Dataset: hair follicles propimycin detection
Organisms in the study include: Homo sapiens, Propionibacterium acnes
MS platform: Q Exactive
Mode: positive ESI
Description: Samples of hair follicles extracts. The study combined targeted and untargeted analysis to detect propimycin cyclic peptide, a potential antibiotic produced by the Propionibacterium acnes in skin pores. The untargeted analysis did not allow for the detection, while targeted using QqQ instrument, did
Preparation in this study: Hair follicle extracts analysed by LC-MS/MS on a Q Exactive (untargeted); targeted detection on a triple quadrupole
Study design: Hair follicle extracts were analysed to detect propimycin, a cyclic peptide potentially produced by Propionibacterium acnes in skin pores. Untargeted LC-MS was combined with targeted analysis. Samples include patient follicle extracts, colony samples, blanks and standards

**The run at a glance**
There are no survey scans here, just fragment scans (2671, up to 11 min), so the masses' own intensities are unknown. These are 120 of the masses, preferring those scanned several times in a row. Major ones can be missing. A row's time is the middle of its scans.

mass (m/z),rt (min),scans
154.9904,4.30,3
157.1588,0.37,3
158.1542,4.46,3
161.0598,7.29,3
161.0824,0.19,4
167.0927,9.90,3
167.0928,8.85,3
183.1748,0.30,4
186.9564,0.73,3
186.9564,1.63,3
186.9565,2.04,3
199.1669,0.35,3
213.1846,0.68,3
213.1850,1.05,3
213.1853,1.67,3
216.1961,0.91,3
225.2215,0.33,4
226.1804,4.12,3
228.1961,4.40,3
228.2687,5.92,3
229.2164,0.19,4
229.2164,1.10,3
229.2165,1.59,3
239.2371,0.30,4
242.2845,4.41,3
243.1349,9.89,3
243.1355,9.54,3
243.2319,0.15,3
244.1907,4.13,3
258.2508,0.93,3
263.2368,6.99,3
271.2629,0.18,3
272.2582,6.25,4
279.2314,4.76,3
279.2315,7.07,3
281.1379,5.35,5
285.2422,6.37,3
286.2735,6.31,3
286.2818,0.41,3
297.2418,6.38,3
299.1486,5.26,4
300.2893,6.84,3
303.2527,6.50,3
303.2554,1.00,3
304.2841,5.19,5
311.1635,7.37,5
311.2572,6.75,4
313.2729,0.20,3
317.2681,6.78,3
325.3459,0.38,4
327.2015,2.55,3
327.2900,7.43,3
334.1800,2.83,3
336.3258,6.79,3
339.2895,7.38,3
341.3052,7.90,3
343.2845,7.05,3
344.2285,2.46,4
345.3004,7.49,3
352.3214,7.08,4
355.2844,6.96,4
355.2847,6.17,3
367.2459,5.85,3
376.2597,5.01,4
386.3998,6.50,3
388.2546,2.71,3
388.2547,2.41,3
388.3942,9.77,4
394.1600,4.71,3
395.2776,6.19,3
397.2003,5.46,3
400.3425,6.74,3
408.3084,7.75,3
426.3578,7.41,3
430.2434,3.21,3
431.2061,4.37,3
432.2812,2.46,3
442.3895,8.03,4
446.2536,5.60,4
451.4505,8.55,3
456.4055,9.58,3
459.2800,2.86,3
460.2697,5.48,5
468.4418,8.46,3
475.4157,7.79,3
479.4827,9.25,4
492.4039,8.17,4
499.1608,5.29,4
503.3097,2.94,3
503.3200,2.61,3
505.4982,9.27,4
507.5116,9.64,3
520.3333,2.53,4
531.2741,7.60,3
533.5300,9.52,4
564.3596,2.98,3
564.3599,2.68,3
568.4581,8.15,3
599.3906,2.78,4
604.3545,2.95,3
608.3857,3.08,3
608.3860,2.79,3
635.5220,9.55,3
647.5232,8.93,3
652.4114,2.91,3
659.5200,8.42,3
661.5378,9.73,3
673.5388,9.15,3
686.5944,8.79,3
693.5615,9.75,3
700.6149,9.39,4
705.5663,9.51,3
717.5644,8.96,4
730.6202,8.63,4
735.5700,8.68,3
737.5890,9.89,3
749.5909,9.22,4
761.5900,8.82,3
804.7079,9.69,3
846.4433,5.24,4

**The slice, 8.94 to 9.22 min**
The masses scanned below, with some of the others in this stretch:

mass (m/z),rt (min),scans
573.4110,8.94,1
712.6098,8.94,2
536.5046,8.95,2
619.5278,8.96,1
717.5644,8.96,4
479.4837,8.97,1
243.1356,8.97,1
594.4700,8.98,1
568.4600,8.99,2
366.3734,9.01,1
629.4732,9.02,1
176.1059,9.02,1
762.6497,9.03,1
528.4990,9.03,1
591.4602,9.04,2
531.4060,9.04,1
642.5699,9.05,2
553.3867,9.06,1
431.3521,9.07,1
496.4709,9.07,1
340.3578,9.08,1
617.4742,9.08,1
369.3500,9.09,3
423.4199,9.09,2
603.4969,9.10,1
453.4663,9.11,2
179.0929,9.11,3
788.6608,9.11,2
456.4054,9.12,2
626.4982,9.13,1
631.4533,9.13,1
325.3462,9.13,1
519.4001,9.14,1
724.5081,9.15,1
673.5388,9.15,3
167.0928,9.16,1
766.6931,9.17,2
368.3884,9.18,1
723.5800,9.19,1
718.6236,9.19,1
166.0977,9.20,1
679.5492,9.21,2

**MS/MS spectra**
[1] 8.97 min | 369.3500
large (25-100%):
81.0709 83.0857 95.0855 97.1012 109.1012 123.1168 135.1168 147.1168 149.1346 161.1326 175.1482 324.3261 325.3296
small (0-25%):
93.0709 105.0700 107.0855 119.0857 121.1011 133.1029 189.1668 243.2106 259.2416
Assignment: By mass alone: 161.1326 C12H17+, 147.1168 C11H15+, 119.0857 C9H11+, 109.1012 C8H13+, 107.0855 C8H11+, 105.0700 C8H9+, 97.1012 C7H13+, 95.0855 C7H11+, 93.0709 C7H9+, 83.0857 C6H11+, 81.0709 C6H9+. Formula: undetermined. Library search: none.

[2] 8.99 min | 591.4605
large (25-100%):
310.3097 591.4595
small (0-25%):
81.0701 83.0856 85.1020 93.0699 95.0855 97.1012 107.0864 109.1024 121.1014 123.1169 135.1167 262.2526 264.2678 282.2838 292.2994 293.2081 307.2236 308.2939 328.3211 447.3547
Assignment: Best ion formula, uncertain: C34H64NaO6+.

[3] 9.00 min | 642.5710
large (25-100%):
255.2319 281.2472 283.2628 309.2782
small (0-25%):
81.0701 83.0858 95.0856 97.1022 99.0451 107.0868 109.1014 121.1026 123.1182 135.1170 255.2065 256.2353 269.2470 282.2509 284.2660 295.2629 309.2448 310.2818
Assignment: By mass alone: 109.1014 C8H13+, 97.1022 C7H13+, 95.0856 C7H11+, 83.0858 C6H11+, 81.0701 C6H9+. Candidate ion formulas, none certain: C38H76NO6+, score 0.17. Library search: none.

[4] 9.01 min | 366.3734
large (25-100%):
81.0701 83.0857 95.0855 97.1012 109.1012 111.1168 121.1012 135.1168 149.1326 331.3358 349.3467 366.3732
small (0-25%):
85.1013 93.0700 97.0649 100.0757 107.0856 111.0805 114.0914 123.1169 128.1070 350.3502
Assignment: C24H48NO+; most likely C24H47NO as [M+H]+. No structure assigned.
Annotated peaks:
- 81.0701 C6H9+
- 83.0857 C6H11+
- 85.1013 C6H13+
- 93.0700 C7H9+
- 95.0855 C7H11+
- 97.0649 C6H9O+
- 97.1012 C7H13+
- 100.0757 C5H10NO+
- 107.0856 C8H11+
- 109.1012 C8H13+
- 111.0805 C7H11O+
- 111.1168 C8H15+
- 114.0914 C6H12NO+
- 128.1070 C7H14NO+
- 149.1326 C11H17+
- 331.3358 C24H43+
- 349.3467 C24H45O+
- 366.3732 C24H48NO+ (precursor)

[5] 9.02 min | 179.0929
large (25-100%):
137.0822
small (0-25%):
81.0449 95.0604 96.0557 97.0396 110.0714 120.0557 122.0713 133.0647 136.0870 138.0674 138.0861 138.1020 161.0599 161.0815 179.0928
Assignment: C8H11N4O+; most likely C8H10N4O as [M+H]+. No structure assigned.
Annotated peaks:
- 81.0449 C4H5N2+
- 95.0604 C5H7N2+
- 96.0557 C4H6N3+
- 110.0714 C5H8N3+
- 120.0557 C6H6N3+
- 122.0713 C6H8N3+
- 136.0870 C7H10N3+
- 137.0822 C6H9N4+
- 161.0815 C8H9N4+
- 179.0928 C8H11N4O+ (precursor)

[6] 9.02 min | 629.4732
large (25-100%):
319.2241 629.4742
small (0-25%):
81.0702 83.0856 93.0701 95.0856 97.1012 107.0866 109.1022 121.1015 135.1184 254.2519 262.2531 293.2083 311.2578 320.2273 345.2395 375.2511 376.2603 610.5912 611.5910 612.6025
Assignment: Best ion formula, uncertain: C37H66NaO6+.
Annotated peaks:
- 81.0702 C6H9+
- 83.0856 C6H11+
- 93.0701 C7H9+
- 95.0856 C7H11+
- 97.1012 C7H13+
- 107.0866 C8H11+
- 109.1022 C8H13+
- 293.2083 C16H30NaO3+
- 319.2241 C18H32NaO3+
- 345.2395 C20H34NaO3+
- 629.4742 C37H66NaO6+ (precursor)

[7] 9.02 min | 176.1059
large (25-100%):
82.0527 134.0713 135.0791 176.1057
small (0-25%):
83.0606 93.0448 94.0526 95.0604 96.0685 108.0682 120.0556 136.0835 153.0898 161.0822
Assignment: Formula: undetermined. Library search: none.

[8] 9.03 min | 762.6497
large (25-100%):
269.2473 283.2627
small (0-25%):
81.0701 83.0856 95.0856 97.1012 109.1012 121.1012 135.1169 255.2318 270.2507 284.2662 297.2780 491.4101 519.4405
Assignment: By mass alone: 109.1012 C8H13+, 95.0856 C7H11+, 81.0701 C6H9+. Formula: undetermined. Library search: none.

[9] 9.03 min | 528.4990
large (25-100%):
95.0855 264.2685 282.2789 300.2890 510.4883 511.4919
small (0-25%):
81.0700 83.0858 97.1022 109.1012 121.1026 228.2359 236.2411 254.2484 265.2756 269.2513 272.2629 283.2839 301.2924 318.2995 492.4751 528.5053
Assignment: Tentatively the lipid Cer 32:0;O3 (C32H65NO4, [M+H]+).
Annotated peaks:
- 81.0700 C6H9+
- 83.0858 C6H11+
- 95.0855 C7H11+
- 97.1022 C7H13+
- 109.1012 C8H13+
- 254.2484 C16H32NO+
- 264.2685 C18H34N+
- 282.2789 C18H36NO+
- 300.2890 C18H38NO2+
- 318.2995 C18H40NO3+
- 492.4751 C32H62NO2+
- 510.4883 C32H64NO3+

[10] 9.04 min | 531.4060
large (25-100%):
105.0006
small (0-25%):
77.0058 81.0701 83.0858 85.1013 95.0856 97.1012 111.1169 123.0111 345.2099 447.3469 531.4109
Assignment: C30H59O5S+; most likely C30H58O5S as [M+H]+. No structure assigned.
Structure candidates for C30H58O5S [M+H]+, most likely first:
- Didodecyl 3,3'-sulphinylbispropionate, CCCCCCCCCCCCOC(=O)CC[S+]([O-])CCC(=O)OCCCCCCCCCCCC (44%)
- CCCCCCCCCCCCOC(=O)CCSCCC(=O)OCCCCCCC(O)CCCCC (4%)
- CCCCCCCCCCCCOC(=O)CCSCC(O)C(=O)OCCCCCCCCCCCC (3%)
- CCCCCCCCCCCCOC(=O)CCSCCC(=O)OCCCCCCCCCCCCO (in silico) (3%)
- other (46%)
Annotated peaks:
- 77.0058 C2H5OS+
- 83.0858 C6H11+
- 85.1013 C6H13+
- 97.1012 C7H13+
- 105.0006 C3H5O2S+
- 111.1169 C8H15+
- 123.0111 C3H7O3S+
- 345.2099 C18H33O4S+
- 531.4109 C30H59O5S+ (precursor)

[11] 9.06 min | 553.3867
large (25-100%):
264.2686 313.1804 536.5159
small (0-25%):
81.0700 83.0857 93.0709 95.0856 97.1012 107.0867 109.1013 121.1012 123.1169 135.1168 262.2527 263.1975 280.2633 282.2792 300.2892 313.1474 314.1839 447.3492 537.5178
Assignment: Appears at about the same time as scan 10, and the two masses fit one molecule, C30H58O5S, as [M+H]+ there and [M+Na]+ here. The ion is then C30H58NaO5S+.
Annotated peaks:
- 81.0700 C6H9+
- 83.0857 C6H11+
- 93.0709 C7H9+
- 95.0856 C7H11+
- 97.1012 C7H13+
- 109.1013 C8H13+
- 263.1975 C15H28NaO2+
- 313.1804 C15H30NaO3S+
- 447.3492 C25H51O4S+

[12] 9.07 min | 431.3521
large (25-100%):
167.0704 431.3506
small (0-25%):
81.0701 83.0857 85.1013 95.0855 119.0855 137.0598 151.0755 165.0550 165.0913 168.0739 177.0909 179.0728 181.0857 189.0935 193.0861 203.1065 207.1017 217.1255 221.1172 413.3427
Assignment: Ion formula C28H47O3+; adduct and structure open.
Annotated peaks:
- 81.0701 C6H9+
- 83.0857 C6H11+
- 85.1013 C6H13+
- 95.0855 C7H11+
- 119.0855 C9H11+
- 137.0598 C8H9O2+
- 151.0755 C9H11O2+
- 165.0550 C9H9O3+
- 165.0913 C10H13O2+
- 167.0704 C9H11O3+
- 177.0909 C11H13O2+
- 181.0857 C10H13O3+
- 193.0861 C11H13O3+
- 203.1065 C13H15O2+
- 207.1017 C12H15O3+
- 221.1172 C13H17O3+
- 413.3427 C28H45O2+
- 431.3506 C28H47O3+ (precursor)

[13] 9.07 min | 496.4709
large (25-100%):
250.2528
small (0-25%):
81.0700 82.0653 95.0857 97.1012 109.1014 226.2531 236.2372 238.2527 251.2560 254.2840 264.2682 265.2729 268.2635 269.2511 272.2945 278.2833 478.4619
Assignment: C31H62NO3+; most likely C31H61NO3 as [M+H]+. No structure assigned.
Annotated peaks:
- 81.0700 C6H9+
- 82.0653 C5H8N+
- 95.0857 C7H11+
- 226.2531 C15H32N+
- 236.2372 C16H30N+
- 238.2527 C16H32N+
- 250.2528 C17H32N+
- 254.2840 C17H36N+
- 264.2682 C18H34N+
- 268.2635 C17H34NO+
- 478.4619 C31H60NO2+

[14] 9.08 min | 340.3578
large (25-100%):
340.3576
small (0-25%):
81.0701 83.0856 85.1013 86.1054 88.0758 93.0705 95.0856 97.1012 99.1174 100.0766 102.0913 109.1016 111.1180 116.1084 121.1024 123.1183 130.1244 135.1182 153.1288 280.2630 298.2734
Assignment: Tentatively Docosanamide, CCCCCCCCCCCCCCCCCCCCCC(N)=O or a related isomer (C22H45NO, [M+H]+).
Annotated peaks:
- 81.0701 C6H9+
- 83.0856 C6H11+
- 85.1013 C6H13+
- 88.0758 C4H10NO+
- 93.0705 C7H9+
- 95.0856 C7H11+
- 97.1012 C7H13+
- 99.1174 C7H15+
- 100.0766 C5H10NO+
- 102.0913 C5H12NO+
- 109.1016 C8H13+
- 111.1180 C8H15+
- 340.3576 C22H46NO+ (precursor)

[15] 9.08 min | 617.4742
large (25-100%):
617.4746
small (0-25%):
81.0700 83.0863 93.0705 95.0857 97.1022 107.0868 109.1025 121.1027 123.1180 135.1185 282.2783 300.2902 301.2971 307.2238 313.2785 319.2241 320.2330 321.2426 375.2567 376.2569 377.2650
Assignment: Best ion formula, uncertain: C36H66NaO6+.
Annotated peaks:
- 81.0700 C6H9+
- 83.0863 C6H11+
- 93.0705 C7H9+
- 95.0857 C7H11+
- 97.1022 C7H13+
- 307.2238 C17H32NaO3+
- 319.2241 C18H32NaO3+
- 321.2426 C20H33O3+
- 377.2650 C21H38NaO4+
- 617.4746 C36H66NaO6+ (precursor)

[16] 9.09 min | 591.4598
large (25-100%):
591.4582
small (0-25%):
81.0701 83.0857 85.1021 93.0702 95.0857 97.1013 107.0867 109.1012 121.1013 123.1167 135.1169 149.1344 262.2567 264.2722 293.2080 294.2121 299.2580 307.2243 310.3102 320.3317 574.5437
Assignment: Best ion formula, uncertain: C34H64NaO6+.
Annotated peaks:
- 81.0701 C6H9+
- 83.0857 C6H11+
- 85.1021 C6H13+
- 93.0702 C7H9+
- 95.0857 C7H11+
- 97.1013 C7H13+
- 109.1012 C8H13+
- 293.2080 C16H30NaO3+
- 299.2580 C18H35O3+
- 307.2243 C17H32NaO3+
- 591.4582 C34H64NaO6+ (precursor)

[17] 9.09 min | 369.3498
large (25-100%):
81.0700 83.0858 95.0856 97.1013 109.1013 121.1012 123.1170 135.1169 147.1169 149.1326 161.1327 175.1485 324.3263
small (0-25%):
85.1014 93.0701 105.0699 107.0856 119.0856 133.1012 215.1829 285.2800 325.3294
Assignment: By mass alone: 161.1327 C12H17+, 149.1326 C11H17+, 147.1169 C11H15+, 133.1012 C10H13+, 119.0856 C9H11+, 109.1013 C8H13+, 107.0856 C8H11+, 105.0699 C8H9+, 97.1013 C7H13+, 95.0856 C7H11+, 93.0701 C7H9+, 85.1014 C6H13+, 83.0858 C6H11+, 81.0700 C6H9+. Formula: undetermined. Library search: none.

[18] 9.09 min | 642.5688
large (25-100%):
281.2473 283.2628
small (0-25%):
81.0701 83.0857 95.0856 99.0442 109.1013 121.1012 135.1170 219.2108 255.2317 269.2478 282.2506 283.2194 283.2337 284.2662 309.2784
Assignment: By mass alone: 95.0856 C7H11+, 81.0701 C6H9+. Candidate ion formulas, none certain: C38H76NO6+, score 0.17. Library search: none.

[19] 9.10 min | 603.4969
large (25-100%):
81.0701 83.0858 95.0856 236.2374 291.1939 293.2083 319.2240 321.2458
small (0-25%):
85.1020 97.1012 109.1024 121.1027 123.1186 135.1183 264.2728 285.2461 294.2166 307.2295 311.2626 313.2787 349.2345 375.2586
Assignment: Best ion formula, uncertain: C36H68NaO5+.
Annotated peaks:
- 81.0701 C6H9+
- 83.0858 C6H11+
- 85.1020 C6H13+
- 95.0856 C7H11+
- 97.1012 C7H13+
- 293.2083 C16H30NaO3+
- 319.2240 C18H32NaO3+
- 349.2345 C19H34NaO4+

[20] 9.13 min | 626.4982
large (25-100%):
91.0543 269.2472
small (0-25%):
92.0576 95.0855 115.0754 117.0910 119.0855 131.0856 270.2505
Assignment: By mass alone: 131.0856 C10H11+, 91.0543 C7H7+. Commonly read as 91.0543 (benzyl or tropylium), though other structures fit. Formula: undetermined. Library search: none.

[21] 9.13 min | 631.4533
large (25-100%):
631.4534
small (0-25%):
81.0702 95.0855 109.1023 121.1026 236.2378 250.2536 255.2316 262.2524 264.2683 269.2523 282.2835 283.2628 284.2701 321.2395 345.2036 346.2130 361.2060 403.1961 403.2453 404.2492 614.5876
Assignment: By mass alone: 95.0855 C7H11+, 81.0702 C6H9+. Formula: undetermined. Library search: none.

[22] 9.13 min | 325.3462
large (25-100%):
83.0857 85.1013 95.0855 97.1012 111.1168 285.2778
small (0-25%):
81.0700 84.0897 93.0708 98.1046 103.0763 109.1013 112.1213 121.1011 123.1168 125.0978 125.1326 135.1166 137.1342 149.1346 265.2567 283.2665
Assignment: Tentatively the lipid FOH 22:1 (C22H44O, [M+H]+).
Annotated peaks:
- 81.0700 C6H9+
- 83.0857 C6H11+
- 85.1013 C6H13+
- 95.0855 C7H11+
- 97.1012 C7H13+
- 109.1013 C8H13+
- 111.1168 C8H15+
- 125.1326 C9H17+

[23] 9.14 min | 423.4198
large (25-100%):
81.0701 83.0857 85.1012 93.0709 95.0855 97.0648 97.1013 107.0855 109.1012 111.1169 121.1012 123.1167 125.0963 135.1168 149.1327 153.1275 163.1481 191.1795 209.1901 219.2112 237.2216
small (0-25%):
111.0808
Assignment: C28H55O2+; most likely C28H54O2 as [M+H]+. No structure assigned.
Annotated peaks:
- 81.0701 C6H9+
- 83.0857 C6H11+
- 85.1012 C6H13+
- 93.0709 C7H9+
- 95.0855 C7H11+
- 97.0648 C6H9O+
- 97.1013 C7H13+
- 107.0855 C8H11+
- 109.1012 C8H13+
- 111.0808 C7H11O+
- 111.1169 C8H15+
- 125.0963 C8H13O+
- 149.1327 C11H17+
- 153.1275 C10H17O+
- 163.1481 C12H19+
- 191.1795 C14H23+
- 209.1901 C14H25O+
- 219.2112 C16H27+
- 237.2216 C16H29O+

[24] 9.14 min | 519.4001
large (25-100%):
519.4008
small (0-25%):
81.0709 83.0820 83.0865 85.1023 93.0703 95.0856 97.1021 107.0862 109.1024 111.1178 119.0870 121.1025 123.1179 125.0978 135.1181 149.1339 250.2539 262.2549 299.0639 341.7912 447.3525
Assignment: By mass alone: 111.1178 C8H15+, 107.0862 C8H11+, 97.1021 C7H13+, 95.0856 C7H11+, 93.0703 C7H9+, 85.1023 C6H13+, 83.0865 C6H11+, 81.0709 C6H9+. Formula: undetermined. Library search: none.

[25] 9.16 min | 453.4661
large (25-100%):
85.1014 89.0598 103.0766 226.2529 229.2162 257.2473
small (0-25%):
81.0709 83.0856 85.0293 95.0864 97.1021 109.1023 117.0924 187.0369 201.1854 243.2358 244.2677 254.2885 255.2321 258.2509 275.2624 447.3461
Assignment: C30H61O2+; most likely C30H60O2 as [M+H]+. No structure assigned.
Annotated peaks:
- 81.0709 C6H9+
- 83.0856 C6H11+
- 85.1014 C6H13+
- 95.0864 C7H11+
- 97.1021 C7H13+
- 201.1854 C12H25O2+
- 229.2162 C14H29O2+
- 255.2321 C16H31O2+
- 257.2473 C16H33O2+

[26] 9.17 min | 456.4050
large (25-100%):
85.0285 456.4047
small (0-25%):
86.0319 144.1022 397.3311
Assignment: Level 3: CAR 20:0 | C27H53NO4 | [M+H]+.
Annotated peaks:
- 85.0285 C4H5O2+
- 397.3311 C24H45O4+
- 456.4047 C27H54NO4+ (precursor)

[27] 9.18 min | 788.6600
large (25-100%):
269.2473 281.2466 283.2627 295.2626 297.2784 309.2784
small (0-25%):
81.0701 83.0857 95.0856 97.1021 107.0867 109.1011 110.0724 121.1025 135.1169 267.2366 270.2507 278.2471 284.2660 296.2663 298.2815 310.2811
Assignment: By mass alone: 109.1011 C8H13+, 97.1021 C7H13+, 95.0856 C7H11+, 83.0857 C6H11+, 81.0701 C6H9+. Formula: undetermined. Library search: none.

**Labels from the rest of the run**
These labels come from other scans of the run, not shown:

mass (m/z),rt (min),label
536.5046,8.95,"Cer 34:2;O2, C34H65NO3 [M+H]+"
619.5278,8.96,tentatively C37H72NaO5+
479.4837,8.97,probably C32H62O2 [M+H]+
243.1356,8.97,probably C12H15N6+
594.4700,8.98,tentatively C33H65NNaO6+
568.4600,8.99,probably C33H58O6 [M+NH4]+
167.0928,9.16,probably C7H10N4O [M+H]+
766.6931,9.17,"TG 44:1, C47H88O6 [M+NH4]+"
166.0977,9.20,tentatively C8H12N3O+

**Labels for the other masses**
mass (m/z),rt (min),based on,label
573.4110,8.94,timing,probably [M+Na]+ of the molecule that gives 568.4600 (C33H58O6)
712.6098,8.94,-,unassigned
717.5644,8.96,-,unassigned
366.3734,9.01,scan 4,probably C24H47NO [M+H]+
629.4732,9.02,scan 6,tentatively C37H66NaO6+
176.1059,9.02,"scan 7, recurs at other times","unassigned (perhaps background, or a peak's tail)"
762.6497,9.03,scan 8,unassigned
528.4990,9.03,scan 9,"tentatively Cer 32:0;O3, C32H65NO4 [M+H]+"
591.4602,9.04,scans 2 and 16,tentatively C34H64NaO6+
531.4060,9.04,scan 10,probably C30H58O5S [M+H]+
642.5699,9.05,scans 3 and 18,unassigned
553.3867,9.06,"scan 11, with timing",probably [M+Na]+ of the molecule that gives 531.4060 (C30H58O5S)
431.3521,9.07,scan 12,C28H47O3+
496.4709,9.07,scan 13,probably C31H61NO3 [M+H]+
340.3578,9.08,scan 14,"tentatively Docosanamide or an isomer, C22H45NO [M+H]+, usually a lab contaminant"
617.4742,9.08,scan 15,tentatively C36H66NaO6+
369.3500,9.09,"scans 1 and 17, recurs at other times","unassigned (perhaps background, or a peak's tail)"
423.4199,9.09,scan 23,probably C28H54O2 [M+H]+
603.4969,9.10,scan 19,tentatively C36H68NaO5+
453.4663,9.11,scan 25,probably C30H60O2 [M+H]+
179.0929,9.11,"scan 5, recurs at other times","probably C8H10N4O [M+H]+ (perhaps background, or a peak's tail)"
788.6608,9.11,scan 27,unassigned
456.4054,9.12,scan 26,"CAR 20:0, C27H53NO4 [M+H]+"
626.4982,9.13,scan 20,unassigned
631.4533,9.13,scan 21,unassigned
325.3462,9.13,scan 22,"tentatively FOH 22:1, C22H44O [M+H]+"
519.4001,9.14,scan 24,unassigned
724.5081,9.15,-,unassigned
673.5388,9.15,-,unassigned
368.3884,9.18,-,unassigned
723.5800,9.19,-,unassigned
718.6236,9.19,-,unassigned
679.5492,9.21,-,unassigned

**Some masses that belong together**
- At 8.99 min, 2 masses probably come from one molecule, C33H58O6: 568.4600 [M+NH4]+ and 573.4110 [M+Na]+.
- At 9.04 min, 2 masses probably come from one molecule, C30H58O5S: 531.4060 [M+H]+ and 553.3867 [M+Na]+.